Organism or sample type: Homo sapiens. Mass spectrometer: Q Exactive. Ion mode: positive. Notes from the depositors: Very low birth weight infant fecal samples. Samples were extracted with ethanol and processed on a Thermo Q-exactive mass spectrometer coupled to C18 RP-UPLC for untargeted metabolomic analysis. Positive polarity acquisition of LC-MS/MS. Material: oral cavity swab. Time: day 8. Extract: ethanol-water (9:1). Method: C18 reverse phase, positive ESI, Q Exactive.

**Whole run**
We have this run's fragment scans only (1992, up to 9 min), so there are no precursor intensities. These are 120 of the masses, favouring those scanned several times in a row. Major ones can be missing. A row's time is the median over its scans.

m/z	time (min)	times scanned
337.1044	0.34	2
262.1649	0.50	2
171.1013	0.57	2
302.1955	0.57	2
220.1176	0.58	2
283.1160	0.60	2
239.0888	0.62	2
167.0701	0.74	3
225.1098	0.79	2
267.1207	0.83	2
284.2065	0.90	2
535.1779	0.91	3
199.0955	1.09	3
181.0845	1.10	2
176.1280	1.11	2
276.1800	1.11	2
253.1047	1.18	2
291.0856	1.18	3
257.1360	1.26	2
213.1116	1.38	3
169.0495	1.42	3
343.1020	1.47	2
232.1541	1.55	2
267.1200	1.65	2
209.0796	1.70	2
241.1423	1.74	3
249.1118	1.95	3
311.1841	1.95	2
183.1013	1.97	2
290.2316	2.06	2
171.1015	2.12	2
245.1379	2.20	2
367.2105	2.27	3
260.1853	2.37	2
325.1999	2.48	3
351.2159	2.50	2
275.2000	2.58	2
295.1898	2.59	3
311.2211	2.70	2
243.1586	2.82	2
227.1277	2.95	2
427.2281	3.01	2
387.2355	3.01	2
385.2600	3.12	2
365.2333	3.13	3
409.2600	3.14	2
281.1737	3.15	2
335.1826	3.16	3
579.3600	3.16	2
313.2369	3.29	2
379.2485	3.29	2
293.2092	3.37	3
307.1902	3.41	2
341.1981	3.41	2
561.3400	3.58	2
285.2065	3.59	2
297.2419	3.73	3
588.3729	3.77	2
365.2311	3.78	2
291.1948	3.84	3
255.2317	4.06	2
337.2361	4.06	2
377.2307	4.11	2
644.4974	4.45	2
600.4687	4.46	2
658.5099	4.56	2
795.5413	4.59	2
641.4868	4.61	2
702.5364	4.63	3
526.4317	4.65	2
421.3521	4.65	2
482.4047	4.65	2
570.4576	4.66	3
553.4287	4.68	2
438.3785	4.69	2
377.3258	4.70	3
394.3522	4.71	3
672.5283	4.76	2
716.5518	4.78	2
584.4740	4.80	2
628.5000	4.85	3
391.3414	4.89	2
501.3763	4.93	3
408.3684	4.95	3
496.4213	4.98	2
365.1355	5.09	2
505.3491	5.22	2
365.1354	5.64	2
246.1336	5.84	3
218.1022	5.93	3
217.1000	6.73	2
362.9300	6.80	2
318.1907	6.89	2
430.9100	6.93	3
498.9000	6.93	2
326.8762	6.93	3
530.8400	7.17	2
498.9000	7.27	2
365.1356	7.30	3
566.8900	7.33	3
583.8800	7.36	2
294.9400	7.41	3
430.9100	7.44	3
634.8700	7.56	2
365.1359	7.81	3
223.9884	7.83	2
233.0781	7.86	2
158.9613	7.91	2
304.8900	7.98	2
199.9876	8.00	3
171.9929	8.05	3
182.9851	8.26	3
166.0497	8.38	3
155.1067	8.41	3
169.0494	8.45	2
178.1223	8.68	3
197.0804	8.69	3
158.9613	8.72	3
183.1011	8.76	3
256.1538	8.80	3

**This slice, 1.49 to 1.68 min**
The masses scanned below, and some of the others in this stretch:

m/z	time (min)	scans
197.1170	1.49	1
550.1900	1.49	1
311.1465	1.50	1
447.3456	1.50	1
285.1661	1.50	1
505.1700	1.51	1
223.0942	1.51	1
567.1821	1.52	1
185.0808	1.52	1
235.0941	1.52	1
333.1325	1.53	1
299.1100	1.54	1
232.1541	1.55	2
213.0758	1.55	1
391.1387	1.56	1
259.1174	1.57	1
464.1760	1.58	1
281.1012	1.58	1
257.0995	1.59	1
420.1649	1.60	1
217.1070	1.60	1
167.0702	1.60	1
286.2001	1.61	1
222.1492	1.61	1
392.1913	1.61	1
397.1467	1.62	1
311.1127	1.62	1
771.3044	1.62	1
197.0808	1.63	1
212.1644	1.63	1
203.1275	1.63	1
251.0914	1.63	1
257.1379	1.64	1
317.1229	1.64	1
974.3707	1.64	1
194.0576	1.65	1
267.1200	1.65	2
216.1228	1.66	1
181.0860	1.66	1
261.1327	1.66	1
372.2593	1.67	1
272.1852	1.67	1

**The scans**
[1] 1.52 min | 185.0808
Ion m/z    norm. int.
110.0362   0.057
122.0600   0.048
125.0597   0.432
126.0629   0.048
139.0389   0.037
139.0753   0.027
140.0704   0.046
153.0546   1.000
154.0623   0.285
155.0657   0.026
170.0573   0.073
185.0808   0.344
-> 3,4,5-Trimethoxyphenol, C9H12O4, [M+H]+, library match (level 2). SMILES COc1cc(O)cc(OC)c1OC. Class: Benzenoids / Phenols.
Peak formulas, by exact mass: 185.0808 precursor; 154.0623 C8H10O3+•; 153.0546 C8H9O3+ loss of CH4O; 139.0389 C7H7O3+ loss of C2H6O; 125.0597 C7H9O2+ loss of C2H4O2

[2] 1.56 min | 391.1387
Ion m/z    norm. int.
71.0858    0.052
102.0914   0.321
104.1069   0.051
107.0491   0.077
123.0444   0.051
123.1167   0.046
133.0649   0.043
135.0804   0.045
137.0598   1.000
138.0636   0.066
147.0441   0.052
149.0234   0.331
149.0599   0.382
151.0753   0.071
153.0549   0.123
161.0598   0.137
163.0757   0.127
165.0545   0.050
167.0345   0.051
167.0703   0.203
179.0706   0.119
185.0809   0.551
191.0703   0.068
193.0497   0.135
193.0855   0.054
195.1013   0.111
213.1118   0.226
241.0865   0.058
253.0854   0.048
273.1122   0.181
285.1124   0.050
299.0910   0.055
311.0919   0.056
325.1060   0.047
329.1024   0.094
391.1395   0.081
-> Appears at about the same time as scan 1, and the two masses fit one molecule, C9H12O4, as [M+H]+ there and [2M+Na]+ here. Without that clue: Probably not a sample metabolite as such: calcium adduct ion, CaC14H27N2O8+. (p = 0.50)

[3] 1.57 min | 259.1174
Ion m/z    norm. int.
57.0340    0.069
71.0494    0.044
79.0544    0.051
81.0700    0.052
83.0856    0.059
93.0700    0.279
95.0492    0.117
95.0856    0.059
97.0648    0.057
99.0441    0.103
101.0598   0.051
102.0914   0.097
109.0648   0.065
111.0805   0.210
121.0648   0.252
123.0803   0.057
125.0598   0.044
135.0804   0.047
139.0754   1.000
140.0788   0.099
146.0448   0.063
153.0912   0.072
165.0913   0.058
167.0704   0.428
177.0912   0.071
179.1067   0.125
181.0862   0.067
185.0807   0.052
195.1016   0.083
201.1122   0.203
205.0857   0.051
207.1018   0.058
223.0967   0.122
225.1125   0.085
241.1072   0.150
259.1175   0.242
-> Best ion formula, uncertain: C12H19O6+. (p = 0.77).
Peak formulas, by exact mass: 259.1175 precursor; 241.1072 C12H17O5+ loss of H2O; 223.0967 C12H15O4+ loss of 2 H2O; 205.0857 C12H13O3+ loss of 3 H2O; 201.1122 C10H17O4+ loss of C2H2O2; 195.1016 C11H15O3+ loss of CH2O2 + H2O; 185.0807 C9H13O4+ loss of C3H6O2; 181.0862 C10H13O3+ loss of C2H6O3; 179.1067 C11H15O2+ loss of CH4O4; 177.0912 C11H13O2+; 167.0704 C9H11O3+ loss of C3H8O3; 165.0913 C10H13O2+ loss of C2H6O4; 153.0912 C9H13O2+; 139.0754 C8H11O2+; 125.0598 C7H9O2+; 121.0648 C8H9O+; 111.0805 C7H11O+; 109.0648 C7H9O+; 101.0598 C5H9O2+; 99.0441 C5H7O2+; 97.0648 C6H9O+; 95.0856 C7H11+; 95.0492 C6H7O+; 93.0700 C7H9+; 83.0856 C6H11+; 81.0700 C6H9+; 79.0544 C6H7+; 71.0494 C4H7O+; 57.0340 C3H5O+

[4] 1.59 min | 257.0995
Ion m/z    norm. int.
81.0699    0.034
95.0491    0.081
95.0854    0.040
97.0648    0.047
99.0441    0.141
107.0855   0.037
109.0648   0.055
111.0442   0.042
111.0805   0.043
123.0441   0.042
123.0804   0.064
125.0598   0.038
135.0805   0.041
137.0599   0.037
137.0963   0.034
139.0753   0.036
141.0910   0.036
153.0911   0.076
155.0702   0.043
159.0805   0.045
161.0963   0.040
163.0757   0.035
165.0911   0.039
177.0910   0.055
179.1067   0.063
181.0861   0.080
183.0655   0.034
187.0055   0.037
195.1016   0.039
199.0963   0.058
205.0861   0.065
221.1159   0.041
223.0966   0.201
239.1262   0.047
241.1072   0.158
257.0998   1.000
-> Fragments with one fitting formula: 107.0855 C8H11+, 95.0854 C7H11+, 81.0699 C6H9+. No confident formula. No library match.

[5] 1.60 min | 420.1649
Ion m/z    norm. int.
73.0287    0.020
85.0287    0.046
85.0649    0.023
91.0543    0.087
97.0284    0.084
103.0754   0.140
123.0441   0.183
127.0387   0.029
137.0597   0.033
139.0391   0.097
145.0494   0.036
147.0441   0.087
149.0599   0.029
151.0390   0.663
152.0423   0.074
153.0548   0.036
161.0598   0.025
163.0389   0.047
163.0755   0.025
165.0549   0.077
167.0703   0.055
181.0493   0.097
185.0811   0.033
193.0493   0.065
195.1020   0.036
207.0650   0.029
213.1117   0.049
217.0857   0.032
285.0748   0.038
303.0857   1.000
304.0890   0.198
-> Ion formula C21H26NO8+; adduct and structure open. (p = 0.99). Likely class: Flavonoids.
Peak formulas, by exact mass: 303.0857 C16H15O6+; 213.1117 C11H17O4+; 193.0493 C10H9O4+; 181.0493 C9H9O4+; 167.0703 C9H11O3+; 165.0549 C9H9O3+; 163.0389 C9H7O3+; 151.0390 C8H7O3+; 147.0441 C9H7O2+; 139.0391 C7H7O3+; 123.0441 C7H7O2+; 103.0754 C5H11O2+; 97.0284 C5H5O2+; 91.0543 C7H7+; 85.0287 C4H5O2+

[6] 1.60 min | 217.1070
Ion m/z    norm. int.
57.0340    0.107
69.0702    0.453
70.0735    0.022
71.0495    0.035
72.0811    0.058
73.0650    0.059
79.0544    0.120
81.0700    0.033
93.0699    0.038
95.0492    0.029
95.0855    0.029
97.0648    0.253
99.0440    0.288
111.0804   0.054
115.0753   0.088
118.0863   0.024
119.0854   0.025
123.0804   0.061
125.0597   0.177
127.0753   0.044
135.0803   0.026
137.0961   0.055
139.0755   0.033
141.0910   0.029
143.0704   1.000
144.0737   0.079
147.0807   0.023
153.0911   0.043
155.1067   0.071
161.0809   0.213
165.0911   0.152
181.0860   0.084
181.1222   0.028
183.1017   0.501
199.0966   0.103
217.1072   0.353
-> Likely formula C10H16O5 ([M+H]+, ion C10H17O5+). (p = 0.81).
Peak formulas, by exact mass: 217.1072 precursor; 199.0966 C10H15O4+ loss of H2O; 181.0860 C10H13O3+ loss of 2 H2O; 161.0809 C7H13O4+ loss of C3H4O; 155.1067 C9H15O2+ loss of CH2O3; 153.0911 C9H13O2+ loss of CH2O2 + H2O; 143.0704 C7H11O3+ loss of C3H6O2; 137.0961 C9H13O+ loss of CH4O4; 127.0753 C7H11O2+ loss of C3H6O3; 125.0597 C7H9O2+ loss of C3H8O3; 115.0753 C6H11O2+; 111.0804 C7H11O+; 99.0440 C5H7O2+; 97.0648 C6H9O+; 79.0544 C6H7+; 73.0650 C4H9O+; 69.0702 C5H9+; 57.0340 C3H5O+

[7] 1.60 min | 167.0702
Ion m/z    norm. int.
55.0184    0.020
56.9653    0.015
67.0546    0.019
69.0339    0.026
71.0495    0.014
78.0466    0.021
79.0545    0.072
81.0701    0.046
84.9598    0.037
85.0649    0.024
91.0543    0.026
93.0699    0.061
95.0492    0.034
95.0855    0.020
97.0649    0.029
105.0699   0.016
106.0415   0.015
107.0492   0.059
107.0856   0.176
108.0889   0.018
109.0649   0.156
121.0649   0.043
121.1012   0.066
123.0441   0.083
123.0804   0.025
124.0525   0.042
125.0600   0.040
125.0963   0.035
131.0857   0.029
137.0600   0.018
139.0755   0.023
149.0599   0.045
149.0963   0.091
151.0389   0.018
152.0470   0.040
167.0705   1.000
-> Ion formula C9H11O3+; adduct and structure open. (p = 1.00).
Peak formulas, by exact mass: 167.0705 precursor; 152.0470 C8H8O3+•; 151.0389 C8H7O3+ loss of CH4; 149.0599 C9H9O2+ loss of H2O; 139.0755 C8H11O2+ loss of CO; 137.0600 C8H9O2+ loss of CH2O; 125.0600 C7H9O2+ loss of C2H2O; 124.0525 C7H8O2+•; 123.0441 C7H7O2+ loss of C2H4O; 121.0649 C8H9O+ loss of CH2O2; 109.0649 C7H9O+ loss of C2H2O2; 107.0492 C7H7O+ loss of C2H4O2; 105.0699 C8H9+ loss of CH2O3; 97.0649 C6H9O+ loss of C3H2O2; 95.0855 C7H11+ loss of C2O3; 95.0492 C6H7O+ loss of C3H4O2; 93.0699 C7H9+ loss of C2H2O3; 91.0543 C7H7+ loss of C2H4O3; 85.0649 C5H9O+ loss of C4H2O2; 81.0701 C6H9+ loss of C3H2O3; 79.0545 C6H7+ loss of C3H4O3; 78.0466 C6H6+•; 71.0495 C4H7O+ loss of C5H4O2; 69.0339 C4H5O+ loss of C5H6O2; 67.0546 C5H7+; 55.0184 C3H3O+

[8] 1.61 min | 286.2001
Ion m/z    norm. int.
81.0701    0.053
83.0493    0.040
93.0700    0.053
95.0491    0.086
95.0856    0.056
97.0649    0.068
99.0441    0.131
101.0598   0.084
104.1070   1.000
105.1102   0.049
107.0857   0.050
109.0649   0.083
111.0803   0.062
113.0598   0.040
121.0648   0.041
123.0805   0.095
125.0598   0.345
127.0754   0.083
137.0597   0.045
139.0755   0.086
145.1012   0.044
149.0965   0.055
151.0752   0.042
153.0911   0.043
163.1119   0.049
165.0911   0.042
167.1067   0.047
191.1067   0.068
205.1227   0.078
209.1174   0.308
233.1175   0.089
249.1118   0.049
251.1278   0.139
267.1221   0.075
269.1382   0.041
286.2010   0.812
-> Likely formula C15H28NO4 ([M]+, ion C15H28NO4+). (p = 0.75).
Peak formulas, by exact mass: 286.2010 precursor; 209.1174 C12H17O3+; 205.1227 C13H17O2+; 191.1067 C12H15O2+; 167.1067 C10H15O2+; 153.0911 C9H13O2+; 151.0752 C9H11O2+; 145.1012 C11H13+; 139.0755 C8H11O2+; 137.0597 C8H9O2+; 127.0754 C7H11O2+; 125.0598 C7H9O2+; 121.0648 C8H9O+; 113.0598 C6H9O2+; 111.0803 C7H11O+; 109.0649 C7H9O+; 107.0857 C8H11+; 104.1070 C5H14NO+; 101.0598 C5H9O2+; 99.0441 C5H7O2+; 97.0649 C6H9O+; 95.0856 C7H11+; 95.0491 C6H7O+; 93.0700 C7H9+; 83.0493 C5H7O+; 81.0701 C6H9+

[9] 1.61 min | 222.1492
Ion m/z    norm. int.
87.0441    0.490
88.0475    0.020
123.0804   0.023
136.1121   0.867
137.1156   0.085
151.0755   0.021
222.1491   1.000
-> Ion formula C13H20NO2+; adduct and structure open. (p = 1.00).
Peak formulas, by exact mass: 222.1491 precursor; 136.1121 C9H14N+ loss of C4H6O2; 87.0441 C4H7O2+

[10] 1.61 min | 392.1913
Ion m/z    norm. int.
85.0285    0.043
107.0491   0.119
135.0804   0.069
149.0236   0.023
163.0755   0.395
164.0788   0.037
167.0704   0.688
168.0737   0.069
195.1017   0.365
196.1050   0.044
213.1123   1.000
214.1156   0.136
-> [M+NH4]+ of C17H26O9; a weak lead is Dihydrosyringin, COc1cc(CCCO)cc(OC)c1OC1OC(CO)C(O)C(O)C1O or something close to it. (p = 0.62). Likely class: Organooxygen compounds.
Peak formulas, by exact mass: 213.1123 C11H17O4+; 195.1017 C11H15O3+; 167.0704 C9H11O3+; 163.0755 C10H11O2+; 107.0491 C7H7O+; 85.0285 C4H5O2+

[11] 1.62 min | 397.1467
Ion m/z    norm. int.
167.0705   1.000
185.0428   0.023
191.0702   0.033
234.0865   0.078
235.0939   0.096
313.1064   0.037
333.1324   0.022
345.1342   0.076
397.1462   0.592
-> Appears at about the same time as scan 10, and together they fit one molecule, C17H26O9, as [M+NH4]+ there and [M+Na]+ here. [M+Na]+ of C17H26O9; a weak lead is Dihydrosyringin, COc1cc(CCCO)cc(OC)c1OC1OC(CO)C(O)C(O)C1O or something close to it. (p = 0.51).
Peak formulas, by exact mass: 397.1462 precursor; 235.0939 C11H16NaO4+; 167.0705 C9H11O3+
Candidates for C17H26O9 [M+Na]+, with the chance of each: 41% Dihydrosyringin, COc1cc(CCCO)cc(OC)c1OC1OC(CO)C(O)C(O)C1O; 59% other

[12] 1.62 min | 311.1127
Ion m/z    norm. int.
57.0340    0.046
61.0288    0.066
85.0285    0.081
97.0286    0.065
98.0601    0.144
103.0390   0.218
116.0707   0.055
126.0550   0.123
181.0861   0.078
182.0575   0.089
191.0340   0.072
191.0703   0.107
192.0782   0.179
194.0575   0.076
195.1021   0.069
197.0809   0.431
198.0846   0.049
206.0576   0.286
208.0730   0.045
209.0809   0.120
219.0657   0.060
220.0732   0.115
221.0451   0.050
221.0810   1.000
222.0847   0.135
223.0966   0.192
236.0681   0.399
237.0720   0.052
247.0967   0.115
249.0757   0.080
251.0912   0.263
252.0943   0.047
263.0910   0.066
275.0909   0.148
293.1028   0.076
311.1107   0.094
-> Ion formula C15H19O7+; adduct and structure open. (p = 0.99).
Peak formulas, by exact mass: 311.1107 precursor; 293.1028 C15H17O6+ loss of H2O; 275.0909 C15H15O5+ loss of 2 H2O; 263.0910 C14H15O5+ loss of CH4O2; 251.0912 C13H15O5+ loss of C2H4O2; 249.0757 C13H13O5+ loss of C2H6O2; 247.0967 C14H15O4+ loss of CH2O2 + H2O; 236.0681 C12H12O5+•; 223.0966 C12H15O4+ loss of C3H4O3; 221.0810 C12H13O4+ loss of C3H6O3; 221.0451 C11H9O5+ loss of C4H10O2; 220.0732 C12H12O4+•; 219.0657 C12H11O4+ loss of C3H8O3; 209.0809 C11H13O4+; 206.0576 C11H10O4+•; 197.0809 C10H13O4+; 195.1021 C11H15O3+; 192.0782 C11H12O3+•; 191.0703 C11H11O3+; 191.0340 C10H7O4+; 181.0861 C10H13O3+; 103.0390 C4H7O3+; 97.0286 C5H5O2+; 85.0285 C4H5O2+; 61.0288 C2H5O2+; 57.0340 C3H5O+

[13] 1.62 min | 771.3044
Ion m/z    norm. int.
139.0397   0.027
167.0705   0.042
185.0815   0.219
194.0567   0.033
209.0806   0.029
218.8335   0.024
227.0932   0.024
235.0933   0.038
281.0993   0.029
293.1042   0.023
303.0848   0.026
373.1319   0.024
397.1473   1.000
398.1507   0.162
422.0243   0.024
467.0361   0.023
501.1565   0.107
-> Appears at about the same time as scan 10, and together they fit one molecule, C17H26O9, as [M+NH4]+ there and [2M+Na]+ here. That would make the ion C34H52NaO18+.
Peak formulas, by exact mass: 501.1565 C20H30NaO13+; 185.0815 C9H13O4+; 167.0705 C9H11O3+

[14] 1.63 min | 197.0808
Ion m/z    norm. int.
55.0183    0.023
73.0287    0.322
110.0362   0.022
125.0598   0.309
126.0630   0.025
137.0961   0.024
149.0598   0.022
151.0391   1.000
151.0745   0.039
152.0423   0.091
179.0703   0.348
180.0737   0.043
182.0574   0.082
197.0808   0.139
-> Ion formula C10H13O4+; adduct and structure open. (p = 1.00). Likely class: Organooxygen compounds.
Peak formulas, by exact mass: 197.0808 precursor; 179.0703 C10H11O3+ loss of H2O; 151.0391 C8H7O3+ loss of C2H6O; 125.0598 C7H9O2+ loss of C3H4O2; 73.0287 C3H5O2+

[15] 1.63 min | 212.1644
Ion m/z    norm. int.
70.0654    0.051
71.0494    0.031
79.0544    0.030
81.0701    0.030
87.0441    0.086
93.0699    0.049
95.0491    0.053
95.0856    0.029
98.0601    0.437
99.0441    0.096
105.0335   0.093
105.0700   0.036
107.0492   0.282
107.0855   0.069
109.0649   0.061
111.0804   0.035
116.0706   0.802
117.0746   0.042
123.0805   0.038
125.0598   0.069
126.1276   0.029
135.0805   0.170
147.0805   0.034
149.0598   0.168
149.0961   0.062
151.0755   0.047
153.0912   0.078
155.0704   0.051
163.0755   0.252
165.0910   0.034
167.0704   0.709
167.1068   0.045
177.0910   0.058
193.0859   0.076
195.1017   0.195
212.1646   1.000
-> Best ion formula, uncertain: C12H22NO2+. (p = 0.79).
Peak formulas, by exact mass: 212.1646 precursor; 167.1068 C10H15O2+ loss of C2H7N; 153.0912 C9H13O2+ loss of C3H9N; 125.0598 C7H9O2+ loss of C5H13N; 116.0706 C5H10NO2+ loss of C7H12; 111.0804 C7H11O+; 109.0649 C7H9O+; 107.0855 C8H11+; 107.0492 C7H7O+; 105.0700 C8H9+; 105.0335 C7H5O+; 99.0441 C5H7O2+; 98.0601 C5H8NO+; 95.0491 C6H7O+; 93.0699 C7H9+; 87.0441 C4H7O2+; 70.0654 C4H8N+

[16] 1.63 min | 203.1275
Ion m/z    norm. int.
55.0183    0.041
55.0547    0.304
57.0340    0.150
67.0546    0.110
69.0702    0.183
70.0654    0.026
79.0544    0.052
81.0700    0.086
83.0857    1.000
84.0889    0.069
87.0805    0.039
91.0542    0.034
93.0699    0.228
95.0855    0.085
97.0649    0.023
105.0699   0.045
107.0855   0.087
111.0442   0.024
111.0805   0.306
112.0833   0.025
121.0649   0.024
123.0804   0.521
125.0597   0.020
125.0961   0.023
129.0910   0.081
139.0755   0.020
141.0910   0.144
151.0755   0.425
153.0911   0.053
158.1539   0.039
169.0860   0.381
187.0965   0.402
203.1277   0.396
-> Ion formula C10H19O4+; adduct and structure open. (p = 0.98).
Peak formulas, by exact mass: 203.1277 precursor; 187.0965 C9H15O4+ loss of CH4; 169.0860 C9H13O3+; 153.0911 C9H13O2+; 151.0755 C9H11O2+; 141.0910 C8H13O2+ loss of C2H6O2; 129.0910 C7H13O2+ loss of C3H6O2; 111.0805 C7H11O+ loss of C3H8O3; 107.0855 C8H11+; 105.0699 C8H9+; 95.0855 C7H11+; 93.0699 C7H9+; 83.0857 C6H11+; 81.0700 C6H9+; 79.0544 C6H7+; 69.0702 C5H9+; 67.0546 C5H7+; 57.0340 C3H5O+; 55.0547 C4H7+; 55.0183 C3H3O+

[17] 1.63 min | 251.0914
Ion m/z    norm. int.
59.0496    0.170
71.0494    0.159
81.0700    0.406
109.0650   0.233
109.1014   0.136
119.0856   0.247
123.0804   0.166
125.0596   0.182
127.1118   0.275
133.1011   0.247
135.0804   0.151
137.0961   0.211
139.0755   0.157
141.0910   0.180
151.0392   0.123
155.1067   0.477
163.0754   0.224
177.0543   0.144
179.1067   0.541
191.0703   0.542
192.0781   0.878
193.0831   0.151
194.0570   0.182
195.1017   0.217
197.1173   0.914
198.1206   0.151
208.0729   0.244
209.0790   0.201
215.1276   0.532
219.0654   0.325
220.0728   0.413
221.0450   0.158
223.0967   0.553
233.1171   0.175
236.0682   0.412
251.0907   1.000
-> Best ion formula, uncertain: C13H15O5+. (p = 0.83).
Peak formulas, by exact mass: 251.0907 precursor; 236.0682 C12H12O5+•; 223.0967 C12H15O4+ loss of CO; 221.0450 C11H9O5+ loss of C2H6; 220.0728 C12H12O4+•; 219.0654 C12H11O4+ loss of CH4O; 208.0729 C11H12O4+•; 195.1017 C11H15O3+ loss of C2O2; 194.0570 C10H10O4+•; 192.0781 C11H12O3+•; 191.0703 C11H11O3+ loss of C2H4O2; 179.1067 C11H15O2+ loss of C2O3; 177.0543 C10H9O3+ loss of C3H6O2; 163.0754 C10H11O2+ loss of C3H4O3; 151.0392 C8H7O3+; 139.0755 C8H11O2+; 137.0961 C9H13O+; 125.0596 C7H9O2+; 119.0856 C9H11+; 109.0650 C7H9O+; 81.0700 C6H9+; 71.0494 C4H7O+; 59.0496 C3H7O+

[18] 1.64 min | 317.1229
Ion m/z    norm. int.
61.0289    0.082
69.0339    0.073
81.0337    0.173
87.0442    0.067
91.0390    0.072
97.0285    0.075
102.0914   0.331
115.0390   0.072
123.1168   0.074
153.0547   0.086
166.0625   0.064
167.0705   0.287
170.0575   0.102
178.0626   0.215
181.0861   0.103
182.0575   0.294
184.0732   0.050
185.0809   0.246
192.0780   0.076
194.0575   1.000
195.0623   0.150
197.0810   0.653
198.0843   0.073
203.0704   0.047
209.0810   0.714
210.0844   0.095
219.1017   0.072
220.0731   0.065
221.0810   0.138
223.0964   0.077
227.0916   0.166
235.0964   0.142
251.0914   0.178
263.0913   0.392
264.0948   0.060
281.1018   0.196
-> Likely formula C14H20O8 ([M+H]+, ion C14H21O8+). (p = 0.96).
Peak formulas, by exact mass: 281.1018 C14H17O6+ loss of 2 H2O; 263.0913 C14H15O5+ loss of 3 H2O; 251.0914 C13H15O5+; 235.0964 C13H15O4+; 227.0916 C11H15O5+ loss of C3H6O3; 223.0964 C12H15O4+ loss of C2H6O4; 221.0810 C12H13O4+; 219.1017 C13H15O3+; 209.0810 C11H13O4+; 203.0704 C12H11O3+; 197.0810 C10H13O4+; 194.0575 C10H10O4+•; 185.0809 C9H13O4+; 182.0575 C9H10O4+•; 181.0861 C10H13O3+; 178.0626 C10H10O3+•; 170.0575 C8H10O4+•; 167.0705 C9H11O3+; 153.0547 C8H9O3+; 123.1168 C9H15+; 115.0390 C5H7O3+; 97.0285 C5H5O2+; 91.0390 C3H7O3+; 87.0442 C4H7O2+; 81.0337 C5H5O+; 69.0339 C4H5O+; 61.0289 C2H5O2+

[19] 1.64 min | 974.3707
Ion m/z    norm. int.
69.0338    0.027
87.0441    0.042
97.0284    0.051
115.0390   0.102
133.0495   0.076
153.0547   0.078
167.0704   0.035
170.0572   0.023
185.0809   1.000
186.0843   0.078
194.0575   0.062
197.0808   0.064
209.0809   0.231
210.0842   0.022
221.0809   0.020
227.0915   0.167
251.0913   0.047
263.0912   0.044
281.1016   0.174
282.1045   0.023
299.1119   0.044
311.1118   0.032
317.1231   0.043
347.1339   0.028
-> Best ion formula, uncertain: C40H64NO26+. (p = 0.67).
Peak formulas, by exact mass: 317.1231 C14H21O8+; 299.1119 C14H19O7+; 281.1016 C14H17O6+; 263.0912 C14H15O5+; 251.0913 C13H15O5+; 227.0915 C11H15O5+; 209.0809 C11H13O4+; 197.0808 C10H13O4+; 185.0809 C9H13O4+; 153.0547 C8H9O3+; 133.0495 C5H9O4+; 115.0390 C5H7O3+; 97.0284 C5H5O2+; 87.0441 C4H7O2+

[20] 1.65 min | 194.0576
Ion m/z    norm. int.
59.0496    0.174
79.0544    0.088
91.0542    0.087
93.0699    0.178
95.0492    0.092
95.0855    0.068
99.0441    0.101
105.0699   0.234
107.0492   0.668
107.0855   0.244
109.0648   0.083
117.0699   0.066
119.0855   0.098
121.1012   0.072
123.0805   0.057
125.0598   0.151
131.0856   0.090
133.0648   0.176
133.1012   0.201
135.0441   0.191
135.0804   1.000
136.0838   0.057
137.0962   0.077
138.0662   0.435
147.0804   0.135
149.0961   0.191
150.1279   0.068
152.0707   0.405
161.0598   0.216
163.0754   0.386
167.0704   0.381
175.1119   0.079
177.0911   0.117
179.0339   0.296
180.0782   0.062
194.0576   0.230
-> Fragments with one fitting formula: 117.0699 C9H9+, 91.0542 C7H7+, 79.0544 C6H7+, 59.0496 C3H7O+. No confident formula. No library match.

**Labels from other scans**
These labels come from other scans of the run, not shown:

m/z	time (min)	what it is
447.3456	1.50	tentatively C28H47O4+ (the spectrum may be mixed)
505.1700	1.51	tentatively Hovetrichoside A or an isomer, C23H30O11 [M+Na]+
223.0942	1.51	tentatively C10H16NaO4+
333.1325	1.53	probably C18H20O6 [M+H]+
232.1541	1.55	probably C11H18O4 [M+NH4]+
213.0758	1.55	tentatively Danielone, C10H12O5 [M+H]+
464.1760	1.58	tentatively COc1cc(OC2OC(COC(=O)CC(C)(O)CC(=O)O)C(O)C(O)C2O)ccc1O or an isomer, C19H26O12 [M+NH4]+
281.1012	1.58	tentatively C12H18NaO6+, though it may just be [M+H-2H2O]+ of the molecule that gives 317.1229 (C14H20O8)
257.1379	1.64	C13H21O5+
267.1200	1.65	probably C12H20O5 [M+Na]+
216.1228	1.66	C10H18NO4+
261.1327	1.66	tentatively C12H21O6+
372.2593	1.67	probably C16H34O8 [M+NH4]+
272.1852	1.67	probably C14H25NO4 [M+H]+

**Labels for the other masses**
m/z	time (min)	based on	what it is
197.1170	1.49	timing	probably [M+H-H2O]+ of the molecule that gives 232.1541 (C11H18O4)
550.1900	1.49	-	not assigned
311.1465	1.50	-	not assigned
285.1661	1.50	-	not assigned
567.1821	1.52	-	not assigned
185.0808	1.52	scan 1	putatively 3,4,5-Trimethoxyphenol, C9H12O4 [M+H]+
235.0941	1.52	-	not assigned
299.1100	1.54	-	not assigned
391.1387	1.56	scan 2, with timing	probably [2M+Na]+ of the molecule that gives 185.0808 (putatively 3,4,5-Trimethoxyphenol)
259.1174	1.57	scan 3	tentatively C12H19O6+
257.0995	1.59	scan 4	not assigned
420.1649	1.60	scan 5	C21H26NO8+
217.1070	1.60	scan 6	probably C10H16O5 [M+H]+
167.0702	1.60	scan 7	C9H11O3+
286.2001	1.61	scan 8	probably C15H28NO4 [M]+
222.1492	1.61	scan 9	C13H20NO2+
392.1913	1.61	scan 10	tentatively Dihydrosyringin or an isomer, C17H26O9 [M+NH4]+
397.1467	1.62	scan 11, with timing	probably [M+Na]+ of the molecule that gives 392.1913 (tentatively Dihydrosyringin or an isomer)
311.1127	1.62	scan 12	C15H19O7+
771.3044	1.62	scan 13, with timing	probably [2M+Na]+ of the molecule that gives 392.1913 (tentatively Dihydrosyringin or an isomer)
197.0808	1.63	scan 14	C10H13O4+
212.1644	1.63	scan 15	tentatively C12H22NO2+
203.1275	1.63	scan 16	C10H19O4+
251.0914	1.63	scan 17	tentatively C13H15O5+
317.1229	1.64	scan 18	probably C14H20O8 [M+H]+
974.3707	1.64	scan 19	tentatively C40H64NO26+
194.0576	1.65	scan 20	not assigned
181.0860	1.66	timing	probably [M+H-2H2O]+ of the molecule that gives 217.1070 (C10H16O5)

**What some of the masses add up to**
- At 1.52 min, 2 masses probably come from one molecule, putatively 3,4,5-Trimethoxyphenol (C9H12O4): 185.0808 [M+H]+ and 391.1387 [2M+Na]+.
- At 1.55 min, 2 masses probably come from one molecule, C11H18O4: 232.1541 [M+NH4]+ and 197.1170 [M+H-H2O]+.
- At 1.60 min, 2 masses probably come from one molecule, C10H16O5: 217.1070 [M+H]+ and 181.0860 [M+H-2H2O]+.
- At 1.61 min, 3 masses probably come from one molecule, tentatively Dihydrosyringin or an isomer (C17H26O9): 392.1913 [M+NH4]+, 397.1467 [M+Na]+ and 771.3044 [2M+Na]+.